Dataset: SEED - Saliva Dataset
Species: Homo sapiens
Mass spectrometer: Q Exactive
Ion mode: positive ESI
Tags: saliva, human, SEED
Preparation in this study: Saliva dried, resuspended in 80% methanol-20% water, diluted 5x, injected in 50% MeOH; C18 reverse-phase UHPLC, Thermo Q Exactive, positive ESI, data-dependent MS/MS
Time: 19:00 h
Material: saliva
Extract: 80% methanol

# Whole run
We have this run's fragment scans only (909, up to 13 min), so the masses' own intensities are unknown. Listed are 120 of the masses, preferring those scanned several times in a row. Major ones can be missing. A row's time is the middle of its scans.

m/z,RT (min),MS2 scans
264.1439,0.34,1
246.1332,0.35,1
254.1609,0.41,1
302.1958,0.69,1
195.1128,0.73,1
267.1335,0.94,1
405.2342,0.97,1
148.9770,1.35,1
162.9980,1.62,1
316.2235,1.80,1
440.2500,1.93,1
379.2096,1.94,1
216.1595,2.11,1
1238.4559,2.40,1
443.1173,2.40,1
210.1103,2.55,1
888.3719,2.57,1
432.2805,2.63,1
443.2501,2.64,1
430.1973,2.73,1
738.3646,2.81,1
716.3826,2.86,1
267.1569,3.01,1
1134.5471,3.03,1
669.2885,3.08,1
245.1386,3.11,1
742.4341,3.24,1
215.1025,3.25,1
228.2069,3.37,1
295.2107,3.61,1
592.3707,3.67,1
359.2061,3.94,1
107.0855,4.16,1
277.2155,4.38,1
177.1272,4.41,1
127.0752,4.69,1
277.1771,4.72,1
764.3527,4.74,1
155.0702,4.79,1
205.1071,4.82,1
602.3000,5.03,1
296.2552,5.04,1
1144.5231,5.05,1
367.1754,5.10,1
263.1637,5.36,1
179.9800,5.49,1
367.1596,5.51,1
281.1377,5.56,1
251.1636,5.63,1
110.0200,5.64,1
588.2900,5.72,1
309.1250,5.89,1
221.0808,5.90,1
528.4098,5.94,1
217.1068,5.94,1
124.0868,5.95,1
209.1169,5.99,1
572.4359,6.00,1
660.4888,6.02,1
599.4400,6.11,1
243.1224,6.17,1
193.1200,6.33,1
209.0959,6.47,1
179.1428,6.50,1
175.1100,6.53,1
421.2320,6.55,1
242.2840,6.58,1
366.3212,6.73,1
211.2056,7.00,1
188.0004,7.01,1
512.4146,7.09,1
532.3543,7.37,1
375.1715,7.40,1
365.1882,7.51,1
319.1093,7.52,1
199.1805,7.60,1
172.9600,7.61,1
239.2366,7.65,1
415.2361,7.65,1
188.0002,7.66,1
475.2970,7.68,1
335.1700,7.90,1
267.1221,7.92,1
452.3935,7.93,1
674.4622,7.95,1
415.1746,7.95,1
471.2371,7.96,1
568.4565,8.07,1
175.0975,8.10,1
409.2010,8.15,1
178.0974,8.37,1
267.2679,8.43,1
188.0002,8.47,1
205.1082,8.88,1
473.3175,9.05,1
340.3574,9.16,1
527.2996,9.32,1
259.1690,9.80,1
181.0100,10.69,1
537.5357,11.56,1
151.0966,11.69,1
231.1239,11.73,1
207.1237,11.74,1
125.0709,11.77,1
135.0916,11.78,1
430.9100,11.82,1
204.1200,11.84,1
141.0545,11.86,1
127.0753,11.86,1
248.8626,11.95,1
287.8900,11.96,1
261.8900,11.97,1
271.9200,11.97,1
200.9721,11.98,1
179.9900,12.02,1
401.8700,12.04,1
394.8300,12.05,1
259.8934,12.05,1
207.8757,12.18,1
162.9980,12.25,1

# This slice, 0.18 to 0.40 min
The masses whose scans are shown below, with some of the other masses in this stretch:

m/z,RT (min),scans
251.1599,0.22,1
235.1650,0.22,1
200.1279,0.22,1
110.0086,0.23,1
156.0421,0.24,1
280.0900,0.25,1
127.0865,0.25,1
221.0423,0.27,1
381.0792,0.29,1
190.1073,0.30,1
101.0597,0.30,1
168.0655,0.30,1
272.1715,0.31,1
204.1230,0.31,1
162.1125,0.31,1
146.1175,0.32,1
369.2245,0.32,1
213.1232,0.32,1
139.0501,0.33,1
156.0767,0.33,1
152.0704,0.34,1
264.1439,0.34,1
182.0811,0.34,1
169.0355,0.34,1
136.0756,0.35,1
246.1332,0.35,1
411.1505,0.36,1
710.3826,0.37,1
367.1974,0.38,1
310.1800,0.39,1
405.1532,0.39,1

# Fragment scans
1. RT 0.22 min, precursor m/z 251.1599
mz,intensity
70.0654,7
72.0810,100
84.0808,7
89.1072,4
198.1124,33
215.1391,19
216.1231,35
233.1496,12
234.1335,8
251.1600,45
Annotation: Ion C10H23N2O5+, likely [M+H]+ of C10H22N2O5; structure open. Class: Organooxygen compounds.
Possible structures for C10H22N2O5 [M+H]+ (probability): NCCCCNCC(=O)C(O)C(O)C(O)CO (in silico): 0.05; NCCCCNC1C(O)OC(CO)C(O)C1O (in silico): 0.04; NCCCCNCC1(O)OC(CO)C(O)C1O (in silico): 0.04; NCCCCNC(C=O)C(O)C(O)C(O)CO (in silico): 0.03; something else: 0.84
Annotated peaks: 70.0654 C4H8N+ (C6H15NO5 lost); 72.0810 C4H10N+ (C6H13NO5 lost); 84.0808 C5H10N+ (C5H13NO5 lost); 89.1072 C4H13N2+ (C6H10O5 lost); 198.1124 C10H16NO3+ (2 H2O + NH3 lost); 215.1391 C10H19N2O3+ (2 H2O lost); 216.1231 C10H18NO4+ (H2O + NH3 lost); 233.1496 C10H21N2O4+ (H2O lost); 234.1335 C10H20NO5+ (NH3 lost); 251.1600 precursor

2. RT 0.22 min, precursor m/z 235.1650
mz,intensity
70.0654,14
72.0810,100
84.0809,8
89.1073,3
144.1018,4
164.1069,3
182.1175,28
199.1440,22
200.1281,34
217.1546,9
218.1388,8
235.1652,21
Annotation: Ion C10H23N2O4+, likely [M+H]+ of C10H22N2O4; structure open. Class: Organooxygen compounds.
Possible structures for C10H22N2O4 [M+H]+ (probability): CC(O)C(O)C(O)C(=O)CNCCCCN (in silico): 0.06; CC1OC(O)C(NCCCCN)C(O)C1O (in silico): 0.06; CC1OC(NCCCCN)C(O)C(O)C1O (in silico): 0.03; something else: 0.85
Annotated peaks: 70.0654 C4H8N+ (C6H15NO4 lost); 72.0810 C4H10N+ (C6H13NO4 lost); 84.0809 C5H10N+ (C5H13NO4 lost); 144.1018 C7H14NO2+ (C3H9NO2 lost); 182.1175 C10H16NO2+ (2 H2O + NH3 lost); 199.1440 C10H19N2O2+ (2 H2O lost); 200.1281 C10H18NO3+ (H2O + NH3 lost); 217.1546 C10H21N2O3+ (H2O lost); 218.1388 C10H20NO4+ (NH3 lost); 235.1652 precursor

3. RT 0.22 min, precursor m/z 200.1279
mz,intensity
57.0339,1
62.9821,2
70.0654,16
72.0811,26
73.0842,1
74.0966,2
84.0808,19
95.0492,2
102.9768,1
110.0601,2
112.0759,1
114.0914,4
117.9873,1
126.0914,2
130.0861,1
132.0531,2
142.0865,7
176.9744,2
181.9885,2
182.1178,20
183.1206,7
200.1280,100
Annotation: Composition C10H18NO3+; not identified further. May be an in-source fragment.
Annotated peaks: 57.0339 C3H5O+ (C7H13NO2 lost); 70.0654 C4H8N+ (C6H10O3 lost); 72.0811 C4H10N+ (C6H8O3 lost); 74.0966 C4H12N+ (C6H6O3 lost); 84.0808 C5H10N+ (C5H8O3 lost); 95.0492 C6H7O+ (C4H11NO2 lost); 110.0601 C6H8NO+ (C4H10O2 lost); 112.0759 C6H10NO+ (C4H8O2 lost); 114.0914 C6H12NO+ (C4H6O2 lost); 126.0914 C7H12NO+ (C3H6O2 lost); 130.0861 C6H12NO2+ (C4H6O lost); 142.0865 C7H12NO2+ (C3H6O lost); 182.1178 C10H16NO2+ (H2O lost); 200.1280 precursor

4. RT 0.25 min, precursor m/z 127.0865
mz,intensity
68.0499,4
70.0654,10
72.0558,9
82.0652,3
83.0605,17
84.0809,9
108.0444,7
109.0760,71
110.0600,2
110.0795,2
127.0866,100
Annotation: Ion C6H11N2O+, likely [M+H]+ of C6H10N2O; structure open.
Annotated peaks: 68.0499 C4H6N+ (C2H5NO lost); 70.0654 C4H8N+ (C2H3NO lost); 82.0652 C5H8N+ (CH3NO lost); 83.0605 C4H7N2+ (C2H4O lost); 84.0809 C5H10N+ (HNCO lost); 109.0760 C6H9N2+ (H2O lost); 127.0866 precursor

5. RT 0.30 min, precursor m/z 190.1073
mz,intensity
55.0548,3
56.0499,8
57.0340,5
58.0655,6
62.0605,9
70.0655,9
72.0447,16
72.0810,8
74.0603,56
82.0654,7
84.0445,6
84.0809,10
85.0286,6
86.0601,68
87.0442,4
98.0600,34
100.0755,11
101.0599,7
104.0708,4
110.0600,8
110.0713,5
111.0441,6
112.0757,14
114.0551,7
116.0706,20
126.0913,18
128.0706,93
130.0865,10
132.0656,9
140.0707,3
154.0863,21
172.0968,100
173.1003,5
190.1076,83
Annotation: Composition C8H16NO4+; not identified further.
Annotated peaks: 56.0499 C3H6N+ (C5H10O4 lost); 57.0340 C3H5O+ (C5H11NO3 lost); 58.0655 C3H8N+ (C5H8O4 lost); 62.0605 C2H8NO+ (C6H8O3 lost); 70.0655 C4H8N+ (C4H8O4 lost); 72.0447 C3H6NO+ (C5H10O3 lost); 72.0810 C4H10N+ (C4H6O4 lost); 74.0603 C3H8NO+ (C5H8O3 lost); 82.0654 C5H8N+ (C3H8O4 lost); 84.0445 C4H6NO+ (C4H10O3 lost); 84.0809 C5H10N+ (C3H6O4 lost); 85.0286 C4H5O2+ (C4H11NO2 lost); 86.0601 C4H8NO+ (C4H8O3 lost); 87.0442 C4H7O2+ (C4H9NO2 lost); 98.0600 C5H8NO+ (C3H8O3 lost); 100.0755 C5H10NO+ (C3H6O3 lost); 101.0599 C5H9O2+ (C3H7NO2 lost); 104.0708 C4H10NO2+ (C4H6O2 lost); 110.0600 C6H8NO+; 111.0441 C6H7O2+; 112.0757 C6H10NO+ (C2H6O3 lost); 114.0551 C5H8NO2+ (C3H8O2 lost); 116.0706 C5H10NO2+ (C3H6O2 lost); 126.0913 C7H12NO+ (CH2O2 + H2O lost); 128.0706 C6H10NO2+ (C2H6O2 lost); 130.0865 C6H12NO2+ (C2H4O2 lost); 132.0656 C5H10NO3+ (C3H6O lost); 154.0863 C8H12NO2+ (2 H2O lost); 172.0968 C8H14NO3+ (H2O lost); 190.1076 precursor

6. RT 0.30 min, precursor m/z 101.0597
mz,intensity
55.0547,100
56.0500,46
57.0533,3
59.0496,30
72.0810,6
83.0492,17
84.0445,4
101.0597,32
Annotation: Ion C5H9O2+, likely [M+H]+ of C5H8O2; structure open.
Possible structures for C5H8O2 [M+H]+ (probability): 5-valerolactone, O=C1CCCCO1: 0.49; 4-pentenoic acid, C=CCCC(=O)O: 0.05; Gamma-Valerolactone, CC1CCC(=O)O1: 0.05; Glutaraldehyde, O=CCCCC=O: 0.03; something else: 0.38
Annotated peaks: 55.0547 C4H7+ (CH2O2 lost); 59.0496 C3H7O+ (C2H2O lost); 83.0492 C5H7O+ (H2O lost); 101.0597 precursor

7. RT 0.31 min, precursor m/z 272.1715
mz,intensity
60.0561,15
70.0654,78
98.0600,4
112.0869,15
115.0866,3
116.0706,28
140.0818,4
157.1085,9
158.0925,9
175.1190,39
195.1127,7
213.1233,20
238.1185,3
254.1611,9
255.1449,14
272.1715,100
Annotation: Ion C11H22N5O3+, likely [M+H]+ of C11H21N5O3; structure open. Class: Carboxylic acids and derivatives.
Possible structures for C11H21N5O3 [M+H]+ (probability): NC(N)=NCCCC(N)C(=O)N1CCCC1C(=O)O: 0.40; Prolylarginine, N=C(N)NCCCC(NC(=O)C1CCCN1)C(=O)O: 0.07; something else: 0.53
Annotated peaks: 70.0654 C4H8N+; 98.0600 C5H8NO+ (C6H14N4O2 lost); 112.0869 C5H10N3+ (C6H12N2O3 lost); 116.0706 C5H10NO2+ (C6H12N4O lost); 140.0818 C6H10N3O+ (C5H12N2O2 lost); 157.1085 C6H13N4O+ (C5H9NO2 lost); 158.0925 C6H12N3O2+ (C5H10N2O lost); 175.1190 C6H15N4O2+ (C5H7NO lost); 195.1127 C10H15N2O2+ (CH7N3O lost); 213.1233 C10H17N2O3+ (CH5N3 lost); 254.1611 C11H20N5O2+ (H2O lost); 255.1449 C11H19N4O3+ (NH3 lost); 272.1715 precursor

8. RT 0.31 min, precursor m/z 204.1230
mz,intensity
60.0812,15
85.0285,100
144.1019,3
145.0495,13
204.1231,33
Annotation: Composition C9H18NO4+; not identified further. Class: Carboxylic acids and derivatives.
Annotated peaks: 60.0812 C3H10N+ (C6H8O4 lost); 85.0285 C4H5O2+ (C5H13NO2 lost); 145.0495 C6H9O4+ (C3H9N lost); 204.1231 precursor

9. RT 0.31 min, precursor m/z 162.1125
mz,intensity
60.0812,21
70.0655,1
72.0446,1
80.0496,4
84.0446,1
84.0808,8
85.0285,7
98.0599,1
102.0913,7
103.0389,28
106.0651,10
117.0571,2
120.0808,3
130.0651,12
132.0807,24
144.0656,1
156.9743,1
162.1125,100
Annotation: Composition C7H16NO3+; not identified further.
Annotated peaks: 60.0812 C3H10N+ (C4H6O3 lost); 72.0446 C3H6NO+ (C4H10O2 lost); 80.0496 C5H6N+; 84.0446 C4H6NO+; 84.0808 C5H10N+ (C2H6O3 lost); 85.0285 C4H5O2+; 102.0913 C5H12NO+ (C2H4O2 lost); 103.0389 C4H7O3+ (C3H9N lost); 162.1125 precursor

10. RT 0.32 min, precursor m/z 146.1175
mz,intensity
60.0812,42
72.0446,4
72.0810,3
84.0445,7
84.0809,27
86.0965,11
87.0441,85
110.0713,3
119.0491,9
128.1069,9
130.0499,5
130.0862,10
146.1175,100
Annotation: Composition C7H16NO2+; not identified further.
Annotated peaks: 60.0812 C3H10N+ (C4H6O2 lost); 72.0446 C3H6NO+ (C4H10O lost); 84.0445 C4H6NO+; 84.0809 C5H10N+ (C2H6O2 lost); 86.0965 C5H12N+ (C2H4O2 lost); 87.0441 C4H7O2+ (C3H9N lost); 128.1069 C7H14NO+ (H2O lost); 130.0862 C6H12NO2+ (CH4 lost); 146.1175 precursor

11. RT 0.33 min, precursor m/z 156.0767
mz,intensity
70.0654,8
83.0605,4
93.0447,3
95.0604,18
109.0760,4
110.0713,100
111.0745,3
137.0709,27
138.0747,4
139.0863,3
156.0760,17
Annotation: Tentative: histidine (C6H9N3O2, [M+H]+), NC(Cc1cnc[nH]1)C(=O)O, or a close isomer. Class: Organic acids and derivatives / Carboxylic acids and derivatives.
Annotated peaks: 83.0605 C4H7N2+ (C2H3NO2 lost); 93.0447 C5H5N2+ (CH5NO2 lost); 95.0604 C5H7N2+ (CH3NO2 lost); 110.0713 C5H8N3+ (CH2O2 lost); 156.0760 precursor

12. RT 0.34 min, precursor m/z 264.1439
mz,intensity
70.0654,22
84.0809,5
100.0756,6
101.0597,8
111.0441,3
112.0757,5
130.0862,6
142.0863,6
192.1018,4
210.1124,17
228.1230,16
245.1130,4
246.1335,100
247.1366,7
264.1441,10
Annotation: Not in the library, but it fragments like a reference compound (CC(CO)NC(C=O)C(O)C(O)C(O)CO) offset by +26.0157 = +C2H2. Formula C11H21NO6, [M+H]+. The formula is firmer than the structure.
Annotated peaks: 84.0809 C5H10N+ (C6H12O6 lost); 100.0756 C5H10NO+ (C6H12O5 lost); 111.0441 C6H7O2+; 112.0757 C6H10NO+ (C5H12O5 lost); 130.0862 C6H12NO2+ (C5H10O4 lost); 142.0863 C7H12NO2+ (C4H10O4 lost); 192.1018 C11H14NO2+; 210.1124 C11H16NO3+ (3 H2O lost); 228.1230 C11H18NO4+ (2 H2O lost); 246.1335 C11H20NO5+ (H2O lost); 264.1441 precursor

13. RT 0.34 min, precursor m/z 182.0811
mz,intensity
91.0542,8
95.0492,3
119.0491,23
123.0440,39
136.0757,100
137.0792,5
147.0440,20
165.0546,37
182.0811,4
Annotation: Level 2: Tyrosine | C9H11NO3 | [M+H]+ | NC(Cc1ccc(O)cc1)C(=O)O. Compound class: Organic acids and derivatives > Carboxylic acids and derivatives.
Annotated peaks: 91.0542 C7H7+ (C2H5NO3 lost); 95.0492 C6H7O+ (C3H5NO2 lost); 119.0491 C8H7O+ (CH5NO2 lost); 123.0440 C7H7O2+ (C2H5NO lost); 136.0757 C8H10NO+ (CH2O2 lost); 147.0440 C9H7O2+ (H2O + NH3 lost); 165.0546 C9H9O3+ (NH3 lost); 182.0811 precursor

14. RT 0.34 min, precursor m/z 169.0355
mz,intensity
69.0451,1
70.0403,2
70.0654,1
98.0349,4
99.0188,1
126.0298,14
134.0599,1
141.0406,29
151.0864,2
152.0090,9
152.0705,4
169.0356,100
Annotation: Putatively Uric acid (C5H4N4O3, [M+H]+): [nH]1c(=O)[nH]c2[nH]c(=O)[nH]c2c1=O. (Organoheterocyclic compounds > Imidazopyrimidines).
Annotated peaks: 98.0349 C3H4N3O+ (C2HNO2 lost); 99.0188 C3H3N2O2+ (C2H2N2O lost); 126.0298 C4H4N3O2+ (HNCO lost); 141.0406 C4H5N4O2+ (CO lost); 169.0356 precursor

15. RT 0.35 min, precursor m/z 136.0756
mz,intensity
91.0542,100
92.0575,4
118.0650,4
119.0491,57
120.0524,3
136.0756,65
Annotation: Composition C8H10NO+; not identified further. May be an in-source fragment.
Annotated peaks: 91.0542 C7H7+ (CH3NO lost); 118.0650 C8H8N+ (H2O lost); 119.0491 C8H7O+ (NH3 lost); 136.0756 precursor

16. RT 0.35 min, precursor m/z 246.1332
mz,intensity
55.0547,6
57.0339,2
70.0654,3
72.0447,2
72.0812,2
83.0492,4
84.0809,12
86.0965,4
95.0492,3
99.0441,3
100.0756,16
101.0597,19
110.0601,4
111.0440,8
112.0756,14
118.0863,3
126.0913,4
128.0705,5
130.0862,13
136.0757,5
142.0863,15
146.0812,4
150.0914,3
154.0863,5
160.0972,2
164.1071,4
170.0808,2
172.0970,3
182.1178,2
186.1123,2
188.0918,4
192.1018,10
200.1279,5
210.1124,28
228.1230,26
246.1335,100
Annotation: Comes out with scan 12, and the two masses fit one molecule, C11H21NO6, as [M+H]+ there and [M+H-H2O]+ here. The ion is then C11H20NO5+.
Annotated peaks: 55.0547 C4H7+ (C7H13NO5 lost); 57.0339 C3H5O+ (C8H15NO4 lost); 70.0654 C4H8N+ (C7H12O5 lost); 72.0447 C3H6NO+ (C8H14O4 lost); 72.0812 C4H10N+ (C7H10O5 lost); 83.0492 C5H7O+ (C6H13NO4 lost); 84.0809 C5H10N+ (C6H10O5 lost); 86.0965 C5H12N+ (C6H8O5 lost); 95.0492 C6H7O+ (C5H13NO4 lost); 99.0441 C5H7O2+ (C6H13NO3 lost); 100.0756 C5H10NO+ (C6H10O4 lost); 101.0597 C5H9O2+ (C6H11NO3 lost); 110.0601 C6H8NO+ (C5H12O4 lost); 111.0440 C6H7O2+ (C5H13NO3 lost); 112.0756 C6H10NO+ (C5H10O4 lost); 118.0863 C5H12NO2+ (C6H8O3 lost); 126.0913 C7H12NO+ (C4H8O4 lost); 128.0705 C6H10NO2+ (C5H10O3 lost); 130.0862 C6H12NO2+ (C5H8O3 lost); 136.0757 C8H10NO+; 142.0863 C7H12NO2+ (C4H8O3 lost); 146.0812 C6H12NO3+ (C5H8O2 lost); 150.0914 C9H12NO+; 154.0863 C8H12NO2+ (C3H8O3 lost); 160.0972 C7H14NO3+ (C4H6O2 lost); 164.1071 C10H14NO+; 170.0808 C8H12NO3+ (C3H8O2 lost); 172.0970 C8H14NO3+ (C3H6O2 lost); 182.1178 C10H16NO2+ (CH2O2 + H2O lost); 186.1123 C9H16NO3+ (C2H4O2 lost); 188.0918 C8H14NO4+ (C3H6O lost); 192.1018 C11H14NO2+ (3 H2O lost); 200.1279 C10H18NO3+ (CH2O2 lost); 210.1124 C11H16NO3+ (2 H2O lost); 228.1230 C11H18NO4+ (H2O lost); 246.1335 precursor

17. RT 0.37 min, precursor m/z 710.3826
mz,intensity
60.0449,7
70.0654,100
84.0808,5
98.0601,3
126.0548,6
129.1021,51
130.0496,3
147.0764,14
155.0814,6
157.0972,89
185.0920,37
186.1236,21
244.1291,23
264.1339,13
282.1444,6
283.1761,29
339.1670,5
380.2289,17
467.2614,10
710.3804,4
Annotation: Ion C31H52N9O10+, likely [M+H]+ of C31H51N9O10; structure open. Class: Polypeptides.
Possible structures for C31H51N9O10 [M+H]+ (probability): NCCCCC(NC(=O)CNC(=O)C1CCCN1C(=O)C1CCCN1C(=O)C(N)CO)C(=O)N1CCCC1C(=O)NC(CCC(N)=O)C(=O)O (in silico): 0.13; something else: 0.87
Annotated peaks: 60.0449 C2H6NO+; 70.0654 C4H8N+; 84.0808 C5H10N+; 126.0548 C6H8NO2+; 129.1021 C6H13N2O+; 147.0764 C5H11N2O3+; 155.0814 C7H11N2O2+; 157.0972 C7H13N2O2+; 185.0920 C8H13N2O3+; 186.1236 C8H16N3O2+; 244.1291 C10H18N3O4+; 264.1339 C13H18N3O3+; 282.1444 C13H20N3O4+; 710.3804 precursor

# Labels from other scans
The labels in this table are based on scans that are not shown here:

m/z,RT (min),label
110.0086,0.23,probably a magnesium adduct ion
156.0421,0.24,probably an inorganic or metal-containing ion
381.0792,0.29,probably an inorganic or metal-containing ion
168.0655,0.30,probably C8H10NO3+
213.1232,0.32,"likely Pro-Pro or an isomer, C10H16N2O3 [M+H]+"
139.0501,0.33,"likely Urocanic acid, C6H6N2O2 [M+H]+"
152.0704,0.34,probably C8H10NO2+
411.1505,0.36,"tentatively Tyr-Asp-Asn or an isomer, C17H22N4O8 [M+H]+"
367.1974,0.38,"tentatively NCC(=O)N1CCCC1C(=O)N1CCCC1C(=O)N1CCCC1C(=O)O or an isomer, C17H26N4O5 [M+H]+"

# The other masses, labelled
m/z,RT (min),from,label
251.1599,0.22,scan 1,probably C10H22N2O5 [M+H]+
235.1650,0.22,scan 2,probably C10H22N2O4 [M+H]+
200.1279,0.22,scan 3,C10H18NO3+
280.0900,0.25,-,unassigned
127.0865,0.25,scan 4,probably C6H10N2O [M+H]+
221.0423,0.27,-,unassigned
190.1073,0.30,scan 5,C8H16NO4+
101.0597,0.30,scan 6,probably C5H8O2 [M+H]+
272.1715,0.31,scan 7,probably C11H21N5O3 [M+H]+
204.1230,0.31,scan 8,C9H18NO4+
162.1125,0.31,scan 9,C7H16NO3+
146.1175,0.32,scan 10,C7H16NO2+
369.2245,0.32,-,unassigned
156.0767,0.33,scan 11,"tentatively histidine or an isomer, C6H9N3O2 [M+H]+"
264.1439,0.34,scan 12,probably C11H21NO6 [M+H]+
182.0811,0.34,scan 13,"putatively Tyrosine, C9H11NO3 [M+H]+"
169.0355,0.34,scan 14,"putatively Uric acid, C5H4N4O3 [M+H]+"
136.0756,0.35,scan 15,C8H10NO+
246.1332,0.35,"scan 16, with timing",probably [M+H-H2O]+ of the molecule that gives 264.1439 (C11H21NO6)
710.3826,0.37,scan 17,probably C31H51N9O10 [M+H]+
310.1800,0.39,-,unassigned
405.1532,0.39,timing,probably [M+K]+ of the molecule that gives 367.1974 (tentatively NCC(=O)N1CCCC1C(=O)N1CCCC1C(=O)N1CCCC1C(=O)O or an isomer)

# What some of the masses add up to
- At 0.34 min, 2 masses probably come from one molecule, C11H21NO6: 264.1439 [M+H]+ and 246.1332 [M+H-H2O]+.
- At 0.38 min, 2 masses probably come from one molecule, tentatively NCC(=O)N1CCCC1C(=O)N1CCCC1C(=O)N1CCCC1C(=O)O or an isomer (C17H26N4O5): 367.1974 [M+H]+ and 405.1532 [M+K]+.